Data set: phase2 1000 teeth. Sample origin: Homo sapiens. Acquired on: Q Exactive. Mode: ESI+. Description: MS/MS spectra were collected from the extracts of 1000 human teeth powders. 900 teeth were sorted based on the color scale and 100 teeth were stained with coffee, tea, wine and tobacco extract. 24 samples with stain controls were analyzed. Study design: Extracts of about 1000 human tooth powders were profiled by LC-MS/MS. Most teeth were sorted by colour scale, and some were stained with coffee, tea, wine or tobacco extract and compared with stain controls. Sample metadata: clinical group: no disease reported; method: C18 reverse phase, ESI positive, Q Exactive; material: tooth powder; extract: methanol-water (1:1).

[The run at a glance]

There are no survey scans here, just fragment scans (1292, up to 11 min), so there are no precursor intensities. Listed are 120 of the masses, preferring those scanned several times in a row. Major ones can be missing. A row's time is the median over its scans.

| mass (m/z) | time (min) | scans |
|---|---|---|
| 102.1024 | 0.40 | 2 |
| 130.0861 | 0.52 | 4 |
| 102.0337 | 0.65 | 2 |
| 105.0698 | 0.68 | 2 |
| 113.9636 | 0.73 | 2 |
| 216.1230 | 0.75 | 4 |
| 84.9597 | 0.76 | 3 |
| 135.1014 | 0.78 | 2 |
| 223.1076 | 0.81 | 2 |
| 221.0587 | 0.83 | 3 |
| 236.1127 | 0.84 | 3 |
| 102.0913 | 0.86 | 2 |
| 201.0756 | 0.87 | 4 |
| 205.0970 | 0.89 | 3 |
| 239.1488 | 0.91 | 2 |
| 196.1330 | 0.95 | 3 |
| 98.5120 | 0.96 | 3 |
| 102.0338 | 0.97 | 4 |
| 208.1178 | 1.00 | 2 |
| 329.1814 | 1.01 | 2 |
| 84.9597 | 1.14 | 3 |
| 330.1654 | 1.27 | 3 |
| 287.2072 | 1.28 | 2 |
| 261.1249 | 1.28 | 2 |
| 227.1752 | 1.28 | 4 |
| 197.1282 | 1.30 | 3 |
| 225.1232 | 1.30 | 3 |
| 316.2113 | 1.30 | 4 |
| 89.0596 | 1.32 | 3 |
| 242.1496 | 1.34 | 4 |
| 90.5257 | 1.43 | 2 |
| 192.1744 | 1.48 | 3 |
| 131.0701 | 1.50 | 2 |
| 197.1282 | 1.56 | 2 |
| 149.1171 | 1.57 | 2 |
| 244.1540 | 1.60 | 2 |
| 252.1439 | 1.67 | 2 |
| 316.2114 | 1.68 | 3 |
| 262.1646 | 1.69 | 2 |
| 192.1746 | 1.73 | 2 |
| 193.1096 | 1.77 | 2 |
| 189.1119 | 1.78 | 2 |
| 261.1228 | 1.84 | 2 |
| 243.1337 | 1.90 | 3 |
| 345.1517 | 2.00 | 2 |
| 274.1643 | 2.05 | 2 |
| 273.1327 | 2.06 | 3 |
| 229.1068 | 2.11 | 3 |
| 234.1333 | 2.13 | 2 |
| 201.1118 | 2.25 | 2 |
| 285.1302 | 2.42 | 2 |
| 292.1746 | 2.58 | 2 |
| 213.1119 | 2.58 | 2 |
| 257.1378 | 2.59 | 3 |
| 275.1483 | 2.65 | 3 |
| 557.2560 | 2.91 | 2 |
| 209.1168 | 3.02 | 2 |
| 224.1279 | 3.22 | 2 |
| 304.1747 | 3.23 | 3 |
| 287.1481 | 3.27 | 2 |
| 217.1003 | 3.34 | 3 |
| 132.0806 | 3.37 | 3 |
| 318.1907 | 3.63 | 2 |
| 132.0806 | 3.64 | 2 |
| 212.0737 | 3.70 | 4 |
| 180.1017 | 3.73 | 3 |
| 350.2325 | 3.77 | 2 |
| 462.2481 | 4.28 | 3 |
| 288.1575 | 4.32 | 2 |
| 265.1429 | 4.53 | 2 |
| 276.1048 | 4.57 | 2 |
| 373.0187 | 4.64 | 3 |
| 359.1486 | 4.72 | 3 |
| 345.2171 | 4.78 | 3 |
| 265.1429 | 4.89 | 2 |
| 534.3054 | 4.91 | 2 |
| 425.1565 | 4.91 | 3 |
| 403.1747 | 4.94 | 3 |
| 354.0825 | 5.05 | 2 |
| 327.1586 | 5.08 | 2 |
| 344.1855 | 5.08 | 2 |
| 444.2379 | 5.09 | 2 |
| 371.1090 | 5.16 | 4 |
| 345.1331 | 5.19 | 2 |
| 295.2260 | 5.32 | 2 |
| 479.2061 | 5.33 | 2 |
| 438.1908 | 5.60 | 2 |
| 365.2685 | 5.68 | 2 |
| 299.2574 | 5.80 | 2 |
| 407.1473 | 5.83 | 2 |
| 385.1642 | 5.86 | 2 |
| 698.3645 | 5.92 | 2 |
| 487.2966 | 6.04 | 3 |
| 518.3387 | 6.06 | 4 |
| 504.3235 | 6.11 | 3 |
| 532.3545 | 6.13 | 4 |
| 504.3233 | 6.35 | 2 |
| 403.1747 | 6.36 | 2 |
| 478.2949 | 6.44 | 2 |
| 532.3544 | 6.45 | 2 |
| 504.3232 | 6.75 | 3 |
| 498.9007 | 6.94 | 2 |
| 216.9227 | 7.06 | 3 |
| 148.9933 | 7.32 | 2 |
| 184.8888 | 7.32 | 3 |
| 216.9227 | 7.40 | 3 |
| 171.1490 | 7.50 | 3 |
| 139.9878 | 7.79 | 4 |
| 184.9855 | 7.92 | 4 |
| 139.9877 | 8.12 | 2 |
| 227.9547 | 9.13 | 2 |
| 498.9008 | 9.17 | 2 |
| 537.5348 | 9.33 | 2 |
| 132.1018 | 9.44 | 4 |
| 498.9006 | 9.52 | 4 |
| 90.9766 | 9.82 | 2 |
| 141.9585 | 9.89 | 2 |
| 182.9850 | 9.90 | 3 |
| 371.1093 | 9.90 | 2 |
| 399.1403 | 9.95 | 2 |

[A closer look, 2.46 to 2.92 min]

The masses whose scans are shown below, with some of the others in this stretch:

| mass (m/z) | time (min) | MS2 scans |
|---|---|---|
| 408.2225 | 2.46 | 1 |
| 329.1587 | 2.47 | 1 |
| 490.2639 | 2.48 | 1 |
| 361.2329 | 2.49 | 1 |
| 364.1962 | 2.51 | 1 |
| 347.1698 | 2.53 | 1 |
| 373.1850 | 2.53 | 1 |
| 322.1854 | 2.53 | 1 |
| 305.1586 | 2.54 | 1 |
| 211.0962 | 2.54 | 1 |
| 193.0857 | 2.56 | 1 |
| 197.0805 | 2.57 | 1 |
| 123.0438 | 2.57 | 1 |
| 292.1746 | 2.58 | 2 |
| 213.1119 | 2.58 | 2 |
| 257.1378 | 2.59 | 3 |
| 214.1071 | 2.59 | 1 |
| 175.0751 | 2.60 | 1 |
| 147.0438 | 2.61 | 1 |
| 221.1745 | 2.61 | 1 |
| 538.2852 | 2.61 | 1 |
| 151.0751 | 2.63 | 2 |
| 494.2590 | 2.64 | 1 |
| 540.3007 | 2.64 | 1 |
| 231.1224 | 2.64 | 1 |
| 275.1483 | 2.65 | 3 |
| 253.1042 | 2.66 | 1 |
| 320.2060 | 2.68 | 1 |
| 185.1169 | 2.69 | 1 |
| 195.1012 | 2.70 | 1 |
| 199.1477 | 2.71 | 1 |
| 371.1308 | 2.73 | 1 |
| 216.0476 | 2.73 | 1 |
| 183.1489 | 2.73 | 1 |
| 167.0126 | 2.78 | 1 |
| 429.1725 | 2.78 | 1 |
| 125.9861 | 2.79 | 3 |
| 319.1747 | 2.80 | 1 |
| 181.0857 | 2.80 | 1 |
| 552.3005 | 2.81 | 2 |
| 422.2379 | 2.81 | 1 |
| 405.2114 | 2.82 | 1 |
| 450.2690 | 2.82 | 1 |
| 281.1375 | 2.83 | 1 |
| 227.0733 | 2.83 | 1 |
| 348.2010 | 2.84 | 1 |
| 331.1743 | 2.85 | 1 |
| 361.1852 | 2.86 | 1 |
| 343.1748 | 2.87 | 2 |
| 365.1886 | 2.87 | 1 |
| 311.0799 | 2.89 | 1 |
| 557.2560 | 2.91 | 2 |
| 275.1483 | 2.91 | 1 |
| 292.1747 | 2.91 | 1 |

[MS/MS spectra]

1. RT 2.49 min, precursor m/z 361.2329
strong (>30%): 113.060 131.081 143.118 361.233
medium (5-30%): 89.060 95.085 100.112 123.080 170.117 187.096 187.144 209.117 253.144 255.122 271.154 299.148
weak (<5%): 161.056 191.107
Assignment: Small ions: 170.117 C9H16NO2+, 143.118 C7H15N2O+, 131.081 C5H11N2O2+, 113.060 C6H9O2+, 95.085 C7H11+. Formula candidates: C17H33N2O6+ 0.45. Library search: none.

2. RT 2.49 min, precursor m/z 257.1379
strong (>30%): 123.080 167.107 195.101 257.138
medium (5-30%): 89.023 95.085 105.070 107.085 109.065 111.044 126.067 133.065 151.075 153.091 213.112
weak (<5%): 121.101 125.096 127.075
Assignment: Losses from the precursor: C6H10O5 to 95.085. Best ion formula, uncertain: C13H21O5+.

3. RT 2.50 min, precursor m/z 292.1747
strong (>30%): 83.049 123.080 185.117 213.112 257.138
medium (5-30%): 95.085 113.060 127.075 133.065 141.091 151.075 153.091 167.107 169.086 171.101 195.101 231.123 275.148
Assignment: Assigned product ions: 257.138 C13H21O5+, 213.112 C11H17O4+, 123.080 C8H11O+, 83.049 C5H7O+. Likely formula C13H22O6 ([M+NH4]+, ion C13H26NO6+).

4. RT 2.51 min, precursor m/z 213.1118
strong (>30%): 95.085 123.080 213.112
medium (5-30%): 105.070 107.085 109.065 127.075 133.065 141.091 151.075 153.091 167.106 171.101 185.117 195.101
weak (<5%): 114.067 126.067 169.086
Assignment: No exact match. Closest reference: Cantharidin, CC12C(=O)OC(=O)C1(C)C1CCC2O1 ([M+H]+ 197.0808), shifted by +16.0313 (+CH4). So [M+H]+ of C11H16O4. Treat the relationship as a lead only.

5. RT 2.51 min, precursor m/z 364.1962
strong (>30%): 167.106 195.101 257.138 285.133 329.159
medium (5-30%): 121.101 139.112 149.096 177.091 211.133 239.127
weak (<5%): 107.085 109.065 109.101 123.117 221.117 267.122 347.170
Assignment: Likely formula C16H26O8 ([M+NH4]+, ion C16H30NO8+).

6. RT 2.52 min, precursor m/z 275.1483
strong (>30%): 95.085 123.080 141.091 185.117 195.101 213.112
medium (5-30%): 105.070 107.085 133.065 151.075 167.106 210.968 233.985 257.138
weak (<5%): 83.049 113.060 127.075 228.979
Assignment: Elutes with scan 3, and the two masses fit one molecule, C13H22O6, as [M+NH4]+ there and [M+H]+ here. The ion is then C13H23O6+.

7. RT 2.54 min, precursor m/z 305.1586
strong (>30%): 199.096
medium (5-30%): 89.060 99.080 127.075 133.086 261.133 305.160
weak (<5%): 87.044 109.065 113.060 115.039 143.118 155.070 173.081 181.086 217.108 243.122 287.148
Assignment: Fragments: 261.133 C12H21O6+, 199.096 C10H15O4+, 127.075 C7H11O2+, 89.060 C4H9O2+. Best ion formula, uncertain: C14H25O7+.

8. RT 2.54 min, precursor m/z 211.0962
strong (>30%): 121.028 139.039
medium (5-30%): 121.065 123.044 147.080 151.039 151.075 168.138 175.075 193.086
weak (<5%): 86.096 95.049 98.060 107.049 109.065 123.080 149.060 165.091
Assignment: Fragments: 175.075 C11H11O2+, 139.039 C7H7O3+, 123.044 C7H7O2+, 121.028 C7H5O2+. Composition C11H15O4+; not identified further.

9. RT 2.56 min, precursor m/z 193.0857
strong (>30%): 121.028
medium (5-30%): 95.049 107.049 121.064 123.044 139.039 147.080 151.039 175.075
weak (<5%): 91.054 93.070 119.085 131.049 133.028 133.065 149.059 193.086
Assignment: Assigned ions: 139.039 C7H7O3+, 123.044 C7H7O2+, 121.028 C7H5O2+. Composition C11H13O3+; not identified further.

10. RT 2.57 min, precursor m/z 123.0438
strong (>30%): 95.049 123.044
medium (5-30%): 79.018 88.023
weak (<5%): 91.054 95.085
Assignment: Losses from the precursor: CO to 95.049. Likely formula C7H6O2 ([M+H]+, ion C7H7O2+).
Structure candidates for C7H6O2 [M+H]+, most likely first: 4-hydroxybenzaldehyde, O=Cc1ccc(O)cc1, p=17% | none of these, p=83%

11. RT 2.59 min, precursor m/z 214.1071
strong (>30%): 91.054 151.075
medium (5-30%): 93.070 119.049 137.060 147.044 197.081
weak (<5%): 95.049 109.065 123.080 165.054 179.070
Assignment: Fragment formulas: 151.075 C9H11O2+, 91.054 C7H7+. Composition C10H16NO4+; not identified further.

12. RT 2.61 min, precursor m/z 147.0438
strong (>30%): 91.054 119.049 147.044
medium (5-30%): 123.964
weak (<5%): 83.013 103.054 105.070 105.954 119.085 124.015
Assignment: Fragments: 119.049 C8H7O+, 103.054 C8H7+, 91.054 C7H7+. Composition C9H7O2+; not identified further.

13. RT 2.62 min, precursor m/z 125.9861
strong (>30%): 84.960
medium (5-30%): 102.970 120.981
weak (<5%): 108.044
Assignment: Likely calcium adduct ion: CaC3H4NO2+.

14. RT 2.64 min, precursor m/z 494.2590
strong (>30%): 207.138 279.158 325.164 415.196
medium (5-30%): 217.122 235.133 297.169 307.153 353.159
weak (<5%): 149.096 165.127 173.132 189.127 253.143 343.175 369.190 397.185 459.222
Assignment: Best ion formula, uncertain: C22H40NO11+.

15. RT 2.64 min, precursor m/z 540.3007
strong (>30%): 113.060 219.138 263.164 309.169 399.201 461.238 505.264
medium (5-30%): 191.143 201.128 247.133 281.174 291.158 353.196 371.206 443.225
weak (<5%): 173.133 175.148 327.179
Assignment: Losses from the precursor: H2O + NH3 to 505.264. Small ions: 113.060 C6H9O2+. Formula: undetermined. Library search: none.

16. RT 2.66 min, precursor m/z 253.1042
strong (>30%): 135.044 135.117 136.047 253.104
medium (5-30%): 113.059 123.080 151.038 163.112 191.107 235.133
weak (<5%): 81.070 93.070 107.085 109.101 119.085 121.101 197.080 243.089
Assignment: Likely formula C11H18O5 ([M+Na]+, ion C11H18NaO5+). This ion alone may not settle the call.

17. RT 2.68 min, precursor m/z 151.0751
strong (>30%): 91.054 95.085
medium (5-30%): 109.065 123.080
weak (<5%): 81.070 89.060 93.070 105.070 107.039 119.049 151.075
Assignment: Composition C9H11O2+; not identified further.

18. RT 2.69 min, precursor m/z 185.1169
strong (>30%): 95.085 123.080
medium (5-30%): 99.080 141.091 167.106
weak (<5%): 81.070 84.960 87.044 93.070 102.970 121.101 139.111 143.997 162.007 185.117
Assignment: Assigned product ions: 167.106 C10H15O2+, 123.080 C8H11O+, 99.080 C6H11O+, 95.085 C7H11+. Composition C10H17O3+; not identified further.

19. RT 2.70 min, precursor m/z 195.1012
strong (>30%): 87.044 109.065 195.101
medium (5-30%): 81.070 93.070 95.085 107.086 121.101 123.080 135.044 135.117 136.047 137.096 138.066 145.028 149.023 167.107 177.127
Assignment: Peaks explained: 167.107 C10H15O2+, 109.065 C7H9O+, 87.044 C4H7O2+, 81.070 C6H9+. Composition C11H15O3+; not identified further.

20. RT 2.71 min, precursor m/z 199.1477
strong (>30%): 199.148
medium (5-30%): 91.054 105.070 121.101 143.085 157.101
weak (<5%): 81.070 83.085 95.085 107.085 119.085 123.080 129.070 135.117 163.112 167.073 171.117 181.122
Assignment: Losses from the precursor: C3H6 to 157.101, C4H8 to 143.085, C6H6 to 121.101. Best ion formula, uncertain: C15H19+. The call may need more than this one scan.

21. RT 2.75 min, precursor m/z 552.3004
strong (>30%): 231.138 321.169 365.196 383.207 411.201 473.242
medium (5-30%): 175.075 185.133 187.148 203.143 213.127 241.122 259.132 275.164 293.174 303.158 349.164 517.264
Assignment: Losses from the precursor: H2O + NH3 to 517.264. Formula: undetermined. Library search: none.

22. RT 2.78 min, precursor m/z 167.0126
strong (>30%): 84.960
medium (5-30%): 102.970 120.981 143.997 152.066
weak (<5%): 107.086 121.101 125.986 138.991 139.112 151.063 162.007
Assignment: Likely inorganic or metal-containing ion.

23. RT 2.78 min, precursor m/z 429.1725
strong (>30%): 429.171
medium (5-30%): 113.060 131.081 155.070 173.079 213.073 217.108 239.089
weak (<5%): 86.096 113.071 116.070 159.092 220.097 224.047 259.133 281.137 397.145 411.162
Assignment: Losses from the precursor: H2O to 411.162. Small ions: 159.092 C10H11N2+, 155.070 C8H11O3+, 131.081 C5H11N2O2+, 113.060 C6H9O2+, 86.096 C5H12N+. Formula: undetermined. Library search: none.

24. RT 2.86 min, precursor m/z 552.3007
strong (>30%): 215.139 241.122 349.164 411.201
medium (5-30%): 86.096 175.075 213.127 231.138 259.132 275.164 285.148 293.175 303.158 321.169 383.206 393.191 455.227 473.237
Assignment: Small ions: 86.096 C5H12N+. Commonly read as 86.096 (leucine or isoleucine immonium), though other structures fit. Formula: undetermined. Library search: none.

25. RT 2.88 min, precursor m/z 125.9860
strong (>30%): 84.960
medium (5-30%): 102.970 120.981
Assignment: Likely calcium adduct ion: CaC3H4NO2+.

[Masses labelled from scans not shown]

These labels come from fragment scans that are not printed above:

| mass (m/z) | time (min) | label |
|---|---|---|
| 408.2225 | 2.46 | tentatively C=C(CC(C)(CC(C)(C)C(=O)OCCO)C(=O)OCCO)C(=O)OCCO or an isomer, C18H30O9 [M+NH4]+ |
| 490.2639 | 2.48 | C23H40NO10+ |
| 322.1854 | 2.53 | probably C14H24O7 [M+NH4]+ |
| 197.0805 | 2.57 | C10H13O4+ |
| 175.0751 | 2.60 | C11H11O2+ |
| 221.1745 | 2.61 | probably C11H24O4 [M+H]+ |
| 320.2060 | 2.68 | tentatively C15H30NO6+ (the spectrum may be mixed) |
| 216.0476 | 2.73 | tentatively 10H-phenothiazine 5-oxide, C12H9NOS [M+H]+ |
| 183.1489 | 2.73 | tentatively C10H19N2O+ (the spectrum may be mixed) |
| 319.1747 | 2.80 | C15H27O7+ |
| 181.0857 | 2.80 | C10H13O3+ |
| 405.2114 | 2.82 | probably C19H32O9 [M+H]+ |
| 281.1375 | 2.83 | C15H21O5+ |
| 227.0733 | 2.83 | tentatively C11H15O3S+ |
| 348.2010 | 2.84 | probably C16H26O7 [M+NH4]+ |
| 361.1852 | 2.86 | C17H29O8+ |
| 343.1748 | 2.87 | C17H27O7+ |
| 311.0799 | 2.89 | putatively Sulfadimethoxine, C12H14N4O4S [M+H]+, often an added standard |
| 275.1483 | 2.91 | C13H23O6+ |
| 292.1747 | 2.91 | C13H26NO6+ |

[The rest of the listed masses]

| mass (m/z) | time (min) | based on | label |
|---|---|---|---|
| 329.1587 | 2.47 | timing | probably [M+H-H2O]+ of the molecule that gives 364.1962 (C16H26O8) |
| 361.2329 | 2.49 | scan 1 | not assigned |
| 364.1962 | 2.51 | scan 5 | probably C16H26O8 [M+NH4]+ |
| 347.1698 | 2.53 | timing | probably [M+H]+ of the molecule that gives 364.1962 (C16H26O8) |
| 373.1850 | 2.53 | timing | probably [M+H-H2O]+ of the molecule that gives 408.2225 (C18H30O9) |
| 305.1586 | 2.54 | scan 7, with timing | probably [M+H]+ of the molecule that gives 322.1854 (C14H24O7) |
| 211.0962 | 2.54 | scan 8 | C11H15O4+ |
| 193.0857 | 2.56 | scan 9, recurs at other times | C11H13O3+ (perhaps background, or a peak's tail) |
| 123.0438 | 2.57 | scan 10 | probably C7H6O2 [M+H]+ |
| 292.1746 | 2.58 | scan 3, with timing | probably [M+NH4]+ of the molecule that gives 275.1483 (C13H22O6) |
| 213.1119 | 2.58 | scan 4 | probably C11H16O4 [M+H]+ |
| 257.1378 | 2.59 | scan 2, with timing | probably [M+H-H2O]+ of the molecule that gives 275.1483 (C13H22O6) |
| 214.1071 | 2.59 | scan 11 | C10H16NO4+ |
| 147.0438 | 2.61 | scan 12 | C9H7O2+ |
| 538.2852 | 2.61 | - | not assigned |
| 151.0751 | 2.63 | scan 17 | C9H11O2+ |
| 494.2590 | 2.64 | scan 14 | tentatively C22H40NO11+ |
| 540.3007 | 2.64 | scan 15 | not assigned |
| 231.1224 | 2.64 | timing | probably [M+H]+ of the molecule that gives 253.1042 (C11H18O5) |
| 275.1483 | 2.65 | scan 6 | probably C13H22O6 [M+H]+ |
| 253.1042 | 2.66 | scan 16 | probably C11H18O5 [M+Na]+ |
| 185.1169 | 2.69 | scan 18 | C10H17O3+ |
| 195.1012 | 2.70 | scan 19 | C11H15O3+ |
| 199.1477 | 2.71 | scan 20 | tentatively C15H19+ |
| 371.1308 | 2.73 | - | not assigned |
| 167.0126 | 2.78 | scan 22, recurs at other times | probably an inorganic or metal-containing ion (perhaps background, or a peak's tail) |
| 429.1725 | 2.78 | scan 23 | not assigned |
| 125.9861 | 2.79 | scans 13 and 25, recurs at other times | probably a calcium adduct ion (perhaps background, or a peak's tail) |
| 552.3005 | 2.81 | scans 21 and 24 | not assigned |
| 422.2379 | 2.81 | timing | probably [M+NH4]+ of the molecule that gives 405.2114 (C19H32O9) |
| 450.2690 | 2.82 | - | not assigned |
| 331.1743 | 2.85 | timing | probably [M+H]+ of the molecule that gives 348.2010 (C16H26O7) |
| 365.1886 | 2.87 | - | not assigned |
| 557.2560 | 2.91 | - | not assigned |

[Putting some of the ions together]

- At 2.46 min, 2 masses probably come from one molecule, tentatively C=C(CC(C)(CC(C)(C)C(=O)OCCO)C(=O)OCCO)C(=O)OCCO or an isomer (C18H30O9): 408.2225 [M+NH4]+ and 373.1850 [M+H-H2O]+.
- At 2.51 min, 3 masses probably come from one molecule, C16H26O8: 364.1962 [M+NH4]+, 347.1698 [M+H]+ and 329.1587 [M+H-H2O]+.
- At 2.53 min, 2 masses probably come from one molecule, C14H24O7: 322.1854 [M+NH4]+ and 305.1586 [M+H]+.
- At 2.65 min, 3 masses probably come from one molecule, C13H22O6: 275.1483 [M+H]+, 292.1746 [M+NH4]+ and 257.1378 [M+H-H2O]+.
- At 2.66 min, 2 masses probably come from one molecule, C11H18O5: 253.1042 [M+Na]+ and 231.1224 [M+H]+.
- At 2.82 min, 2 masses probably come from one molecule, C19H32O9: 405.2114 [M+H]+ and 422.2379 [M+NH4]+.
- At 2.84 min, 2 masses probably come from one molecule, C16H26O7: 348.2010 [M+NH4]+ and 331.1743 [M+H]+.